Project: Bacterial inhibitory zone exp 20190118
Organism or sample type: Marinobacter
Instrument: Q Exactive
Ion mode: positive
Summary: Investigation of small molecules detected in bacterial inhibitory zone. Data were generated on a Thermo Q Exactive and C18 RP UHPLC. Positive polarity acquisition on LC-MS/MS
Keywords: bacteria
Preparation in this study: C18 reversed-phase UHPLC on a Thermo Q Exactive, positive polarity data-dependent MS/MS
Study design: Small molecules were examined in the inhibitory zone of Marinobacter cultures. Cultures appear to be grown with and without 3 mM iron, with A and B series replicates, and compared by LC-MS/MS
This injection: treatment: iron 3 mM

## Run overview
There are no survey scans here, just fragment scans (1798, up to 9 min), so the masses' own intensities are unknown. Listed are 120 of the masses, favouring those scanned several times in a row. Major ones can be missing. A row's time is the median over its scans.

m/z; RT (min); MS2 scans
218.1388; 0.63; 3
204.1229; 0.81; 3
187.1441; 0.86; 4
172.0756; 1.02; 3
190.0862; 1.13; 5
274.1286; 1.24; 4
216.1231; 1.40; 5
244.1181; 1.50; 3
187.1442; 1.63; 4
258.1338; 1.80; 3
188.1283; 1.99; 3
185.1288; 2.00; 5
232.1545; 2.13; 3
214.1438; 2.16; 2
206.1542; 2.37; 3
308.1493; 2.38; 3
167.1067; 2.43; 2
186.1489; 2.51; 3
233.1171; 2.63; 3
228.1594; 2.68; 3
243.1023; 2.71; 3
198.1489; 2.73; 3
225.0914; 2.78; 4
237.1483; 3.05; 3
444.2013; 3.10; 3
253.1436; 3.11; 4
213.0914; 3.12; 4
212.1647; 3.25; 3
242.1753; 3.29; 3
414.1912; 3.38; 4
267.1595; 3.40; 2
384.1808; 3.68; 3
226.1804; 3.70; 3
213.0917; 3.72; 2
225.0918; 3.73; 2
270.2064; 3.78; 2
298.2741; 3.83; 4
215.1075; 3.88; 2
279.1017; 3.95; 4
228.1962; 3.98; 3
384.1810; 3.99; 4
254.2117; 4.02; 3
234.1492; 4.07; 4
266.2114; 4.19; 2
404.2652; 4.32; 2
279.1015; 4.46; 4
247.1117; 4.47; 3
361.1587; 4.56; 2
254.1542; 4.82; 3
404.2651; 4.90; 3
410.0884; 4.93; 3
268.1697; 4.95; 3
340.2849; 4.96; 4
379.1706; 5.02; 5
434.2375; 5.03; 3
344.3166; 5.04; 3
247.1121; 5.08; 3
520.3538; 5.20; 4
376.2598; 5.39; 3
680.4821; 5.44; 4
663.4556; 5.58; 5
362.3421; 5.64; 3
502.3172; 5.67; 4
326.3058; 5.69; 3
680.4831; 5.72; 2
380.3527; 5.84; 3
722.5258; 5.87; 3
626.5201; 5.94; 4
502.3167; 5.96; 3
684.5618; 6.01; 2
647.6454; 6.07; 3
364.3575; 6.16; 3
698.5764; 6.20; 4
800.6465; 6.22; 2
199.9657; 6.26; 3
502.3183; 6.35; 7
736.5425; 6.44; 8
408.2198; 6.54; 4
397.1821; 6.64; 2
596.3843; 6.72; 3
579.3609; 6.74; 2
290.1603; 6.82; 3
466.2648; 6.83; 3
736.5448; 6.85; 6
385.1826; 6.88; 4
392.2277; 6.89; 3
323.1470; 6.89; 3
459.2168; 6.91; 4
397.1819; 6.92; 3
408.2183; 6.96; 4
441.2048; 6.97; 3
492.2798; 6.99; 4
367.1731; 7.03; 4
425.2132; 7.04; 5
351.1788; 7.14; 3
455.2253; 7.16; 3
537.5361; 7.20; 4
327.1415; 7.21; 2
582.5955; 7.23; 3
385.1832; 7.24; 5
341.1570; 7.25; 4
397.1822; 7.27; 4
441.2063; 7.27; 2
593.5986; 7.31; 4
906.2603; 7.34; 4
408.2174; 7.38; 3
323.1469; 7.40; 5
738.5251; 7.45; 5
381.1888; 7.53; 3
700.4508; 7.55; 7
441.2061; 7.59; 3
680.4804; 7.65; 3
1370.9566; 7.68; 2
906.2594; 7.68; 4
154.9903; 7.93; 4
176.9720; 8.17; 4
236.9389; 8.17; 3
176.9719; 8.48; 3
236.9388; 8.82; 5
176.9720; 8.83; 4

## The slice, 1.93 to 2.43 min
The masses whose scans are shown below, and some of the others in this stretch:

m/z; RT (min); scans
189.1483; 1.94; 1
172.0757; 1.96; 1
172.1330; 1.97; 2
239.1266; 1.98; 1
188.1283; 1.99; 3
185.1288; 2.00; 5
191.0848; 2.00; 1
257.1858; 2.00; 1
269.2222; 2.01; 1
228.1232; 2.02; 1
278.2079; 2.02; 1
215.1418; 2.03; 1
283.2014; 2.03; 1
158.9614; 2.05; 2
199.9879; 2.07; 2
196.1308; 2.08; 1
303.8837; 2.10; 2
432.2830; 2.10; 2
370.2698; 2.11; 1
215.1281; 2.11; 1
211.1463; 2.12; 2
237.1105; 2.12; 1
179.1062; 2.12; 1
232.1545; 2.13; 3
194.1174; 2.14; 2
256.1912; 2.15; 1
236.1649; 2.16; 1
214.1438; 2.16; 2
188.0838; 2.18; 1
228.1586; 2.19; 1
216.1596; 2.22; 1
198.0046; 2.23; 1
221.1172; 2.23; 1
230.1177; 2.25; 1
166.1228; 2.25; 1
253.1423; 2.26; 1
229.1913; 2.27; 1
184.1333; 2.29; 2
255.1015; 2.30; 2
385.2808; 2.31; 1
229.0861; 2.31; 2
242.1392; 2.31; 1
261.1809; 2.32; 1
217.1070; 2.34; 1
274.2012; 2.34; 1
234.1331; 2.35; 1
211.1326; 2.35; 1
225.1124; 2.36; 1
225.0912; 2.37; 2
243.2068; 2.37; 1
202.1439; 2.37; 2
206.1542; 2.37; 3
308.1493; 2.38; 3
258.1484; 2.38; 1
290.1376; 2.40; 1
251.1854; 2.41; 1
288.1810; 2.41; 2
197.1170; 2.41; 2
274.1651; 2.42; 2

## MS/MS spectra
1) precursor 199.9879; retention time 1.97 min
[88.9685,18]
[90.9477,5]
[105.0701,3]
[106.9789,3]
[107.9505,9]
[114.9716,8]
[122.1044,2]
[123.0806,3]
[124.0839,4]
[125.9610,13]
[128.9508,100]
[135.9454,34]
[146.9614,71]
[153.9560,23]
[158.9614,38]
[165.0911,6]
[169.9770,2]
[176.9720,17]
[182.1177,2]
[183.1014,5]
Reads as inorganic or metal-containing ion. (p = 0.80)

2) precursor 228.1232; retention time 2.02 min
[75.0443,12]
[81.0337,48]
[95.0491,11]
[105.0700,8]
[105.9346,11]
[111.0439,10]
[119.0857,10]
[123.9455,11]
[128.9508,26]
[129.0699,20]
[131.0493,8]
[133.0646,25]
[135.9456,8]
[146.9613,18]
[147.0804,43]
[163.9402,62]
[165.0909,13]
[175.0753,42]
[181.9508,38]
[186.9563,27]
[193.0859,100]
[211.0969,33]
Ion C11H18NO4+, likely [M+NH4]+ of C11H14O4; structure open. (p = 0.97).
Annotated peaks: 75.0443 = C3H7O2+ | 81.0337 = C5H5O+ | 95.0491 = C6H7O+ | 105.0700 = C8H9+ | 111.0439 = C6H7O2+ | 119.0857 = C9H11+ | 129.0699 = C10H9+ | 131.0493 = C9H7O+ | 133.0646 = C9H9O+ | 147.0804 = C10H11O+ | 165.0909 = C10H13O2+ loss of CH5NO2 | 175.0753 = C11H11O2+ loss of 2 H2O + NH3 | 193.0859 = C11H13O3+ loss of H2O + NH3 | 211.0969 = C11H15O4+ loss of NH3

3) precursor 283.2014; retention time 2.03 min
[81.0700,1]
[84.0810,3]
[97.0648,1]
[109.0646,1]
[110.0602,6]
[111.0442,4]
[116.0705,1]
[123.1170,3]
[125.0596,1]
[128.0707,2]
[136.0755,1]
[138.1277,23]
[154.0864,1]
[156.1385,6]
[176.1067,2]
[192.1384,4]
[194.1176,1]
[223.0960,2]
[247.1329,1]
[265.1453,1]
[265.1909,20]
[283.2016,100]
The ion is C15H27N2O3+. (p = 0.99).
Annotated peaks: 81.0700 = C6H9+ | 84.0810 = C5H10N+ | 110.0602 = C6H8NO+ | 111.0442 = C6H7O2+ | 116.0705 = C5H10NO2+ | 123.1170 = C9H15+ | 128.0707 = C6H10NO2+ | 136.0755 = C8H10NO+ | 138.1277 = C9H16N+ | 154.0864 = C8H12NO2+ | 156.1385 = C9H18NO+ | 192.1384 = C12H18NO+ loss of C3H9NO2 | 194.1176 = C11H16NO2+ loss of C4H11NO | 265.1909 = C15H25N2O2+ loss of H2O | 283.2016 = C15H27N2O3+ precursor

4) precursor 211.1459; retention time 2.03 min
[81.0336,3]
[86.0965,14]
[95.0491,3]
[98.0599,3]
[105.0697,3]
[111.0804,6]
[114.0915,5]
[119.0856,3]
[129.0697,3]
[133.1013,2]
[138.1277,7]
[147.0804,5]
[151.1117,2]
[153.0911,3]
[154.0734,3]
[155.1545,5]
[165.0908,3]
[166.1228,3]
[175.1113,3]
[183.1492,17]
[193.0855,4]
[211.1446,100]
By mass alone: 155.1545 C9H19N2+, 138.1277 C9H16N+, 133.1013 C10H13+, 119.0856 C9H11+, 114.0915 C6H12NO+, 105.0697 C8H9+, 86.0965 C5H12N+, 81.0336 C5H5O+.

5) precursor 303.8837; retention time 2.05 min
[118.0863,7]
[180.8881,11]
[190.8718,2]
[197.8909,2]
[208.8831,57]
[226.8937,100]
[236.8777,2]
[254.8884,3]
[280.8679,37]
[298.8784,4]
Reads as inorganic or metal-containing ion. (p = 0.80)

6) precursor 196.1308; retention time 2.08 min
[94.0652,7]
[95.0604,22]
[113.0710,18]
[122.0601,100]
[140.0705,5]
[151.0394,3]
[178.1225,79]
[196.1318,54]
No annotation.

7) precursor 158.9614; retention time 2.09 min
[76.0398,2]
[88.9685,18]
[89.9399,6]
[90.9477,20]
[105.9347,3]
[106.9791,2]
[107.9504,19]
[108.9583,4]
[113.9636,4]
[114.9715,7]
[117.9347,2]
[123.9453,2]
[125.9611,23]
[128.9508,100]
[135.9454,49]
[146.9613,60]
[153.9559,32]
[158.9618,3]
Reads as salt cluster ion. (p = 0.80)

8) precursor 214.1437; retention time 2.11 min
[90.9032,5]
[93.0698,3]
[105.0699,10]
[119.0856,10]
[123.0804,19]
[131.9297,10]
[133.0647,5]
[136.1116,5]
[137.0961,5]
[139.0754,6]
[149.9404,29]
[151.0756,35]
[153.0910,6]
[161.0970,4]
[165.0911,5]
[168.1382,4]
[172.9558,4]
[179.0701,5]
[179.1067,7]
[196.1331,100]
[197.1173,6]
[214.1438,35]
Ion C11H20NO3+, likely [M+H]+ of C11H19NO3; structure open. (p = 0.83).
Annotated peaks: 105.0699 = C8H9+ | 119.0856 = C9H11+ | 133.0647 = C9H9O+ | 136.1116 = C9H14N+ loss of C2H6O3 | 137.0961 = C9H13O+ loss of C2H7NO2 | 139.0754 = C8H11O2+ loss of C3H9NO | 151.0756 = C9H11O2+ | 153.0910 = C9H13O2+ loss of C2H7NO | 165.0911 = C10H13O2+ | 168.1382 = C10H18NO+ loss of CH2O2 | 179.1067 = C11H15O2+ loss of H2O + NH3 | 196.1331 = C11H18NO2+ loss of H2O | 197.1173 = C11H17O3+ loss of NH3 | 214.1438 = C11H20NO3+ precursor

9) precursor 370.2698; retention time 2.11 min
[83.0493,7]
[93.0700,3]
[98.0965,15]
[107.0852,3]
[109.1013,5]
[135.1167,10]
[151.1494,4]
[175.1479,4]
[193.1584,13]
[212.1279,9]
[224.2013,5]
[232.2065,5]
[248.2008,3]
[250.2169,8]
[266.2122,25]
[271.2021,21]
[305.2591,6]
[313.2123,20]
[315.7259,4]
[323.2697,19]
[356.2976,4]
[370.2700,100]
Ion C19H36N3O4+, likely [M+H]+ of C19H35N3O4; structure open. (p = 0.90).
Annotated peaks: 83.0493 = C5H7O+ | 93.0700 = C7H9+ | 98.0965 = C6H12N+ | 107.0852 = C8H11+ | 109.1013 = C8H13+ | 135.1167 = C10H15+ | 175.1479 = C13H19+ | 193.1584 = C13H21O+ | 212.1279 = C11H18NO3+ | 224.2013 = C14H26NO+ | 232.2065 = C16H26N+ | 248.2008 = C16H26NO+ | 250.2169 = C16H28NO+ | 266.2122 = C16H28NO2+ | 271.2021 = C14H27N2O3+ loss of C5H9NO | 313.2123 = C16H29N2O4+ loss of C3H7N | 370.2700 = C19H36N3O4+ precursor

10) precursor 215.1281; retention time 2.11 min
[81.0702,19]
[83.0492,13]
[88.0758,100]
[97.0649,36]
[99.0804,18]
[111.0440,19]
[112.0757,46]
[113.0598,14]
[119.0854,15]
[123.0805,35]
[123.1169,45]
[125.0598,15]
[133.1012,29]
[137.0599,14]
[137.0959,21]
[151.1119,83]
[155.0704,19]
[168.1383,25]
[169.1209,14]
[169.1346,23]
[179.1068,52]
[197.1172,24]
Ion C11H19O4+, likely [M+H]+ of C11H18O4; structure open. (p = 0.96).
Annotated peaks: 81.0702 = C6H9+ | 83.0492 = C5H7O+ | 97.0649 = C6H9O+ | 99.0804 = C6H11O+ | 111.0440 = C6H7O2+ | 113.0598 = C6H9O2+ | 119.0854 = C9H11+ | 123.1169 = C9H15+ loss of C2H4O4 | 125.0598 = C7H9O2+ loss of C4H10O2 | 133.1012 = C10H13+ | 137.0599 = C8H9O2+ | 137.0959 = C9H13O+ loss of C2H6O3 | 151.1119 = C10H15O+ loss of CH2O2 + H2O | 155.0704 = C8H11O3+ loss of C3H8O | 179.1068 = C11H15O2+ loss of 2 H2O | 197.1172 = C11H17O3+ loss of H2O

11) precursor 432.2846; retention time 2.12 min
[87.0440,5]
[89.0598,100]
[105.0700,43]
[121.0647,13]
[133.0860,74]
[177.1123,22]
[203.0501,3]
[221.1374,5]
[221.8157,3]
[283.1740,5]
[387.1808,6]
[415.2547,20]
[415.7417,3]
By mass alone: 105.0700 C8H9+, 89.0598 C4H9O2+.

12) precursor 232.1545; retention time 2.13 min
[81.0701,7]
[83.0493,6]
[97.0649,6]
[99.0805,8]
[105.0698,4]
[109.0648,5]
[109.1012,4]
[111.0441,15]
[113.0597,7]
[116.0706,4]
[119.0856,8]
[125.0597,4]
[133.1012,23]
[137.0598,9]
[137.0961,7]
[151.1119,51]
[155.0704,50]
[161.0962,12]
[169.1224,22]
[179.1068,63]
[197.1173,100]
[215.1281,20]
Elutes with scan 10, and the two masses fit one molecule, C11H18O4, as [M+H]+ there and [M+NH4]+ here. That would make the ion C11H22NO4+.
Annotated peaks: 81.0701 = C6H9+ | 83.0493 = C5H7O+ | 97.0649 = C6H9O+ | 105.0698 = C8H9+ | 109.0648 = C7H9O+ | 109.1012 = C8H13+ | 111.0441 = C6H7O2+ | 119.0856 = C9H11+ | 125.0597 = C7H9O2+ | 133.1012 = C10H13+ | 137.0598 = C8H9O2+ | 137.0961 = C9H13O+ | 151.1119 = C10H15O+ | 155.0704 = C8H11O3+ | 161.0962 = C11H13O+ | 179.1068 = C11H15O2+ loss of 2 H2O + NH3 | 197.1173 = C11H17O3+ loss of H2O + NH3 | 215.1281 = C11H19O4+ loss of NH3

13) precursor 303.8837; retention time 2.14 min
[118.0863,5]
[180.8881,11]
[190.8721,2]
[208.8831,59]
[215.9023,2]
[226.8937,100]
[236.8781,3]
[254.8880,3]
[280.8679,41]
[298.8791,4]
Reads as inorganic or metal-containing ion. (p = 0.80)

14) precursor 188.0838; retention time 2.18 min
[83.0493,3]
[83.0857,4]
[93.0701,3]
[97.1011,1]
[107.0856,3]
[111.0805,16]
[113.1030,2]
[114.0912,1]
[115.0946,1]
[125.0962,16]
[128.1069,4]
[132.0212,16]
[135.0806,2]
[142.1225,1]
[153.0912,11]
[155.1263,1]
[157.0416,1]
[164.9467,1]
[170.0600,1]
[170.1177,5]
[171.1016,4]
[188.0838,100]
Precursor loses C4H8 to 132.0212. By mass alone: 135.0806 C9H11O+, 125.0962 C8H13O+, 111.0805 C7H11O+, 107.0856 C8H11+, 97.1011 C7H13+, 93.0701 C7H9+, 83.0857 C6H11+, 83.0493 C5H7O+. Tentative formulas, best first: C8H15NO2P+ 0.48.

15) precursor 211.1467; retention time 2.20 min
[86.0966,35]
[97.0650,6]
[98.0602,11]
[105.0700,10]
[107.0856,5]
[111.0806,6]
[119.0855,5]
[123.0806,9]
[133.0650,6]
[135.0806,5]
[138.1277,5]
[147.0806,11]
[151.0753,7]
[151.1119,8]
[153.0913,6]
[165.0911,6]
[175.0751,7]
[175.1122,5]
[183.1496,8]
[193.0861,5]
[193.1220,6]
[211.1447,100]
By mass alone: 119.0855 C9H11+, 107.0856 C8H11+, 105.0700 C8H9+.

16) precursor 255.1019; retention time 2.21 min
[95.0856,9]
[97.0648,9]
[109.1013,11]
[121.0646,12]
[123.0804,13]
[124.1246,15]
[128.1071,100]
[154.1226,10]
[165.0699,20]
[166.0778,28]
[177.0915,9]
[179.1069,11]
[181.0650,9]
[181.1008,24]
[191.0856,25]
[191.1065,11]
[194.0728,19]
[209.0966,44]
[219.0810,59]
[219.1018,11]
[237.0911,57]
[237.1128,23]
The ion is C16H15O3+. May be an in-source fragment. (p = 1.00).
Annotated peaks: 97.0648 = C6H9O+ | 121.0646 = C8H9O+ | 165.0699 = C13H9+ loss of C3H6O3 | 166.0778 = C13H10+• | 181.0650 = C13H9O+ loss of C3H6O2 | 181.1008 = C14H13+ loss of C2H2O3 | 191.0856 = C15H11+ loss of CH2O2 + H2O | 194.0728 = C14H10O+• | 209.0966 = C15H13O+ loss of CH2O2 | 219.0810 = C16H11O+ loss of 2 H2O | 237.0911 = C16H13O2+ loss of H2O

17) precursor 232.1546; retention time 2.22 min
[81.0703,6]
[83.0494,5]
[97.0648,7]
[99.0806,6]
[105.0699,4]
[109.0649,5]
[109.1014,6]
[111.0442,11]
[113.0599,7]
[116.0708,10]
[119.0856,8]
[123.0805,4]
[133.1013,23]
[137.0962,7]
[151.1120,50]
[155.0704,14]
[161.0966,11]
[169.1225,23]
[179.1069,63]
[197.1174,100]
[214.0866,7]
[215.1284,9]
Elutes with scan 10, and the two masses fit one molecule, C11H18O4, as [M+H]+ there and [M+NH4]+ here. That would make the ion C11H22NO4+.
Annotated peaks: 81.0703 = C6H9+ | 83.0494 = C5H7O+ | 97.0648 = C6H9O+ | 99.0806 = C6H11O+ | 105.0699 = C8H9+ | 109.0649 = C7H9O+ | 109.1014 = C8H13+ | 111.0442 = C6H7O2+ | 113.0599 = C6H9O2+ | 119.0856 = C9H11+ | 133.1013 = C10H13+ | 137.0962 = C9H13O+ | 151.1120 = C10H15O+ | 155.0704 = C8H11O3+ | 161.0966 = C11H13O+ | 169.1225 = C10H17O2+ loss of CH5NO2 | 179.1069 = C11H15O2+ loss of 2 H2O + NH3 | 197.1174 = C11H17O3+ loss of H2O + NH3 | 215.1284 = C11H19O4+ loss of NH3

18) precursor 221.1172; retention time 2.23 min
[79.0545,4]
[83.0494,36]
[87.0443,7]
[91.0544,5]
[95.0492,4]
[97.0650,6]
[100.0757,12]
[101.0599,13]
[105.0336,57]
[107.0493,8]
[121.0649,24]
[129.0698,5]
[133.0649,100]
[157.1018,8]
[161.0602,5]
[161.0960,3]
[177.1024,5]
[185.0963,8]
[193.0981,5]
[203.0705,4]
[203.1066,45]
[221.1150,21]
The ion is C13H17O3+. (p = 1.00).
Annotated peaks: 83.0494 = C5H7O+ | 87.0443 = C4H7O2+ | 91.0544 = C7H7+ | 97.0650 = C6H9O+ | 101.0599 = C5H9O2+ | 105.0336 = C7H5O+ | 107.0493 = C7H7O+ | 121.0649 = C8H9O+ | 129.0698 = C10H9+ loss of C3H8O3 | 133.0649 = C9H9O+ loss of C4H8O2 | 157.1018 = C12H13+ loss of CH2O2 + H2O | 161.0602 = C10H9O2+ loss of C3H8O | 185.0963 = C13H13O+ loss of 2 H2O | 203.1066 = C13H15O2+ loss of H2O | 221.1150 = C13H17O3+ precursor

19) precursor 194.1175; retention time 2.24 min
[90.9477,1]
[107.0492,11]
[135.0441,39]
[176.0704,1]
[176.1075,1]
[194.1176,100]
The ion is C11H16NO2+. (p = 1.00).
Annotated peaks: 107.0492 = C7H7O+ loss of C4H9NO | 135.0441 = C8H7O2+ loss of C3H9N | 194.1176 = C11H16NO2+ precursor

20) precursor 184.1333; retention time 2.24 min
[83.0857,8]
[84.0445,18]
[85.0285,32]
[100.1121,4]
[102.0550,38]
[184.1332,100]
Ion C10H18NO2+, likely [M+H]+ of C10H17NO2; structure open. (p = 0.96).
Chance of each structure for C10H17NO2 [M+H]+: 0.08 N-cyclohexyl-3-oxobutanamide, CC(=O)CC(=O)NC1CCCCC1 | 0.06 4-(cyclohexylamino)but-2-enoic acid, O=C(O)C=CCNC1CCCCC1 | 0.86 something else
Annotated peaks: 83.0857 = C6H11+ | 84.0445 = C4H6NO+ | 85.0285 = C4H5O2+ loss of C6H13N | 100.1121 = C6H14N+ loss of C4H4O2 | 102.0550 = C4H8NO2+ loss of C6H10 | 184.1332 = C10H18NO2+ precursor

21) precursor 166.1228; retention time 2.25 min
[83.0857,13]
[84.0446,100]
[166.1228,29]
The ion is C10H16NO+. (p = 0.98).
Annotated peaks: 83.0857 = C6H11+ loss of C4H5NO | 84.0446 = C4H6NO+ loss of C6H10 | 166.1228 = C10H16NO+ precursor

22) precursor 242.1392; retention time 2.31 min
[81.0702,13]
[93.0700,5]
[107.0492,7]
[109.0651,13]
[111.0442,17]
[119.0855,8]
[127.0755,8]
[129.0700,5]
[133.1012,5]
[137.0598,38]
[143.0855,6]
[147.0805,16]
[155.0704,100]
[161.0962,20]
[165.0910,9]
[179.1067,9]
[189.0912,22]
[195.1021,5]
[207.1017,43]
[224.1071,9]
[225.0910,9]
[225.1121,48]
The ion is C12H20NO4+. (p = 1.00).
Annotated peaks: 81.0702 = C6H9+ | 93.0700 = C7H9+ | 107.0492 = C7H7O+ | 109.0651 = C7H9O+ | 111.0442 = C6H7O2+ | 119.0855 = C9H11+ | 127.0755 = C7H11O2+ | 129.0700 = C10H9+ | 133.1012 = C10H13+ | 137.0598 = C8H9O2+ | 143.0855 = C11H11+ | 147.0805 = C10H11O+ | 155.0704 = C8H11O3+ loss of C4H9NO | 161.0962 = C11H13O+ | 165.0910 = C10H13O2+ loss of C2H7NO2 | 179.1067 = C11H15O2+ loss of CH5NO2 | 189.0912 = C12H13O2+ loss of 2 H2O + NH3 | 195.1021 = C11H15O3+ loss of CH5NO | 207.1017 = C12H15O3+ loss of H2O + NH3 | 225.1121 = C12H17O4+ loss of NH3

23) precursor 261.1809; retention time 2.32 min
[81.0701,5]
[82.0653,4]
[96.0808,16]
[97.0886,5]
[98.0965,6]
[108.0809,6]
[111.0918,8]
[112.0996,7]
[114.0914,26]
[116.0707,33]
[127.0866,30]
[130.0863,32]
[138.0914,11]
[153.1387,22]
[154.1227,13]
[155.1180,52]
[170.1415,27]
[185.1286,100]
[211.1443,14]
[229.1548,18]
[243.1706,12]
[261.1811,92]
Ion C12H25N2O4+, likely [M+H]+ of C12H24N2O4; structure open. (p = 0.89).
Annotated peaks: 81.0701 = C6H9+ | 82.0653 = C5H8N+ | 96.0808 = C6H10N+ | 98.0965 = C6H12N+ | 108.0809 = C7H10N+ | 111.0918 = C6H11N2+ | 114.0914 = C6H12NO+ | 116.0707 = C5H10NO2+ | 127.0866 = C6H11N2O+ | 130.0863 = C6H12NO2+ | 138.0914 = C8H12NO+ | 153.1387 = C9H17N2+ | 154.1227 = C9H16NO+ | 155.1180 = C8H15N2O+ | 185.1286 = C9H17N2O2+ loss of C3H8O2 | 211.1443 = C11H19N2O2+ | 229.1548 = C11H21N2O3+ loss of CH4O | 243.1706 = C12H23N2O3+ loss of H2O | 261.1811 = C12H25N2O4+ precursor

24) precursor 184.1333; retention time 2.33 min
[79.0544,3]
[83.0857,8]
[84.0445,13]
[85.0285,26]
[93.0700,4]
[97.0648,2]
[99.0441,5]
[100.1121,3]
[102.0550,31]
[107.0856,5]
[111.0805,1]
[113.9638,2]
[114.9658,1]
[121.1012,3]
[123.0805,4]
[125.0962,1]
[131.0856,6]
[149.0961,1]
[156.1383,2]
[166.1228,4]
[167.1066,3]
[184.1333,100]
The ion is C10H18NO2+. (p = 1.00).
Annotated peaks: 79.0544 = C6H7+ | 83.0857 = C6H11+ | 84.0445 = C4H6NO+ | 85.0285 = C4H5O2+ loss of C6H13N | 93.0700 = C7H9+ loss of C3H9NO2 | 97.0648 = C6H9O+ loss of C4H9NO | 99.0441 = C5H7O2+ loss of C5H11N | 100.1121 = C6H14N+ loss of C4H4O2 | 102.0550 = C4H8NO2+ loss of C6H10 | 107.0856 = C8H11+ loss of C2H7NO2 | 111.0805 = C7H11O+ loss of C3H7NO | 121.1012 = C9H13+ loss of CH5NO2 | 125.0962 = C8H13O+ loss of C2H5NO | 131.0856 = C10H11+ loss of 2 H2O + NH3 | 149.0961 = C10H13O+ loss of H2O + NH3 | 156.1383 = C9H18NO+ loss of CO | 166.1228 = C10H16NO+ loss of H2O | 167.1066 = C10H15O2+ loss of NH3 | 184.1333 = C10H18NO2+ precursor

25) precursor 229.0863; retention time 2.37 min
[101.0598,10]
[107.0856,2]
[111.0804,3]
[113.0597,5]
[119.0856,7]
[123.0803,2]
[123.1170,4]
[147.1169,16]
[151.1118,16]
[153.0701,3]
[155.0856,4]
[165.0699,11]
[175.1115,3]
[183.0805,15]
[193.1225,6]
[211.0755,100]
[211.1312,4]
Ion C14H13O3+, likely [M+H]+ of C14H12O3; structure open. (p = 0.89).
Annotated peaks: 113.0597 = C6H9O2+ | 155.0856 = C12H11+ loss of C2H2O3 | 165.0699 = C13H9+ loss of CH2O2 + H2O | 183.0805 = C13H11O+ loss of CH2O2 | 211.0755 = C14H11O2+ loss of H2O

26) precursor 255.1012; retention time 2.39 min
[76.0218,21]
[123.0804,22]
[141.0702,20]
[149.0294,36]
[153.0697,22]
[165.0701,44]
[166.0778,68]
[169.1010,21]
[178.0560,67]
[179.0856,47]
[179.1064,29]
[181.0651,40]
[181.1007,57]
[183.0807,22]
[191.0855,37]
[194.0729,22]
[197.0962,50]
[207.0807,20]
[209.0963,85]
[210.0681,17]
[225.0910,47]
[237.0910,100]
The ion is C16H15O3+. May be an in-source fragment. (p = 0.99).
Annotated peaks: 141.0702 = C11H9+ | 153.0697 = C12H9+ | 165.0701 = C13H9+ loss of C3H6O3 | 166.0778 = C13H10+• | 169.1010 = C13H13+ loss of C3H2O3 | 179.0856 = C14H11+ loss of C2H4O3 | 181.0651 = C13H9O+ loss of C3H6O2 | 181.1007 = C14H13+ loss of C2H2O3 | 183.0807 = C13H11O+ loss of C3H4O2 | 191.0855 = C15H11+ loss of CH2O2 + H2O | 194.0729 = C14H10O+• | 197.0962 = C14H13O+ loss of C2H2O2 | 207.0807 = C15H11O+ loss of CH4O2 | 209.0963 = C15H13O+ loss of CH2O2 | 210.0681 = C14H10O2+• | 225.0910 = C15H13O2+ loss of CH2O | 237.0910 = C16H13O2+ loss of H2O

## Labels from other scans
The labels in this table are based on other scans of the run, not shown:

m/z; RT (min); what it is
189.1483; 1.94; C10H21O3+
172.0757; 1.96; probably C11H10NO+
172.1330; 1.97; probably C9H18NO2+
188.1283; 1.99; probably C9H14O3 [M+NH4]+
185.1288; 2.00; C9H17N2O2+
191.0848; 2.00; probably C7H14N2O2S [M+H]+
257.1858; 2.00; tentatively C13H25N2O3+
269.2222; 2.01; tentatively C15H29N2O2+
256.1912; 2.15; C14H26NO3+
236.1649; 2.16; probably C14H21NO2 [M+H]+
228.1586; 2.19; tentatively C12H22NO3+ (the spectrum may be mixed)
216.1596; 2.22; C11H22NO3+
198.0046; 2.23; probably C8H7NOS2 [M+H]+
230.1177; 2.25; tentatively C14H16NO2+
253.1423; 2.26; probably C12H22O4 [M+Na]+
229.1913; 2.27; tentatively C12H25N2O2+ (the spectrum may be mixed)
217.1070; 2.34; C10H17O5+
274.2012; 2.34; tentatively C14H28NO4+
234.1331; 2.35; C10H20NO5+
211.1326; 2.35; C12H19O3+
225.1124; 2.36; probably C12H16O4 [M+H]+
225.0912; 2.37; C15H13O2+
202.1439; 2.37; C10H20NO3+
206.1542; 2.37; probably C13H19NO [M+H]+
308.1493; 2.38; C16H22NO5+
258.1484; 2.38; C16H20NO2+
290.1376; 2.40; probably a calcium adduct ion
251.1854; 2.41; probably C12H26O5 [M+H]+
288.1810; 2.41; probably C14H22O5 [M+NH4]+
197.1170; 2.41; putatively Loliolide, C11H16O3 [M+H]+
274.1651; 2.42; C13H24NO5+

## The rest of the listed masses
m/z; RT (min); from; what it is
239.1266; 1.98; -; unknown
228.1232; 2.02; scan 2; probably C11H14O4 [M+NH4]+
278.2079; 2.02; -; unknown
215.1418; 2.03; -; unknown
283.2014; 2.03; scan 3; C15H27N2O3+
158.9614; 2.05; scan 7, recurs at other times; probably a salt cluster ion (perhaps background, or a peak's tail)
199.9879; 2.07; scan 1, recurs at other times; probably an inorganic or metal-containing ion (perhaps background, or a peak's tail)
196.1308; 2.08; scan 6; unknown
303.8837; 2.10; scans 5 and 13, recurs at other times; probably an inorganic or metal-containing ion (perhaps background, or a peak's tail)
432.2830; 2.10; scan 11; unknown
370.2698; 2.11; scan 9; probably C19H35N3O4 [M+H]+
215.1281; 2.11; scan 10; probably C11H18O4 [M+H]+
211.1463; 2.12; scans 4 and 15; unknown
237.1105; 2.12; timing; probably [M+Na]+ of the molecule that gives 215.1281 (C11H18O4)
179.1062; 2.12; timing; probably [M+H-2H2O]+ of the molecule that gives 215.1281 (C11H18O4)
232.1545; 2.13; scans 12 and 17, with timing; probably [M+NH4]+ of the molecule that gives 215.1281 (C11H18O4)
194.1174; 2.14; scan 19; C11H16NO2+
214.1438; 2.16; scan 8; probably C11H19NO3 [M+H]+
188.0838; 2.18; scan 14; unknown
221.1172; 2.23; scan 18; C13H17O3+
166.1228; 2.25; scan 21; C10H16NO+
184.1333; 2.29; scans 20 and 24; probably C10H17NO2 [M+H]+
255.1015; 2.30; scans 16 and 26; C16H15O3+
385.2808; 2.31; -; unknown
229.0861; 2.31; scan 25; probably C14H12O3 [M+H]+
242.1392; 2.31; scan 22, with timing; probably [M+NH4]+ of the molecule that gives 225.1124 (C12H16O4)
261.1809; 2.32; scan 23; probably C12H24N2O4 [M+H]+
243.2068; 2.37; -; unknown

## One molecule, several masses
- At 2.11 min, 4 masses probably come from one molecule, C11H18O4: 215.1281 [M+H]+, 237.1105 [M+Na]+, 232.1545 [M+NH4]+ and 179.1062 [M+H-2H2O]+.
- At 2.36 min, 2 masses probably come from one molecule, C12H16O4: 225.1124 [M+H]+ and 242.1392 [M+NH4]+.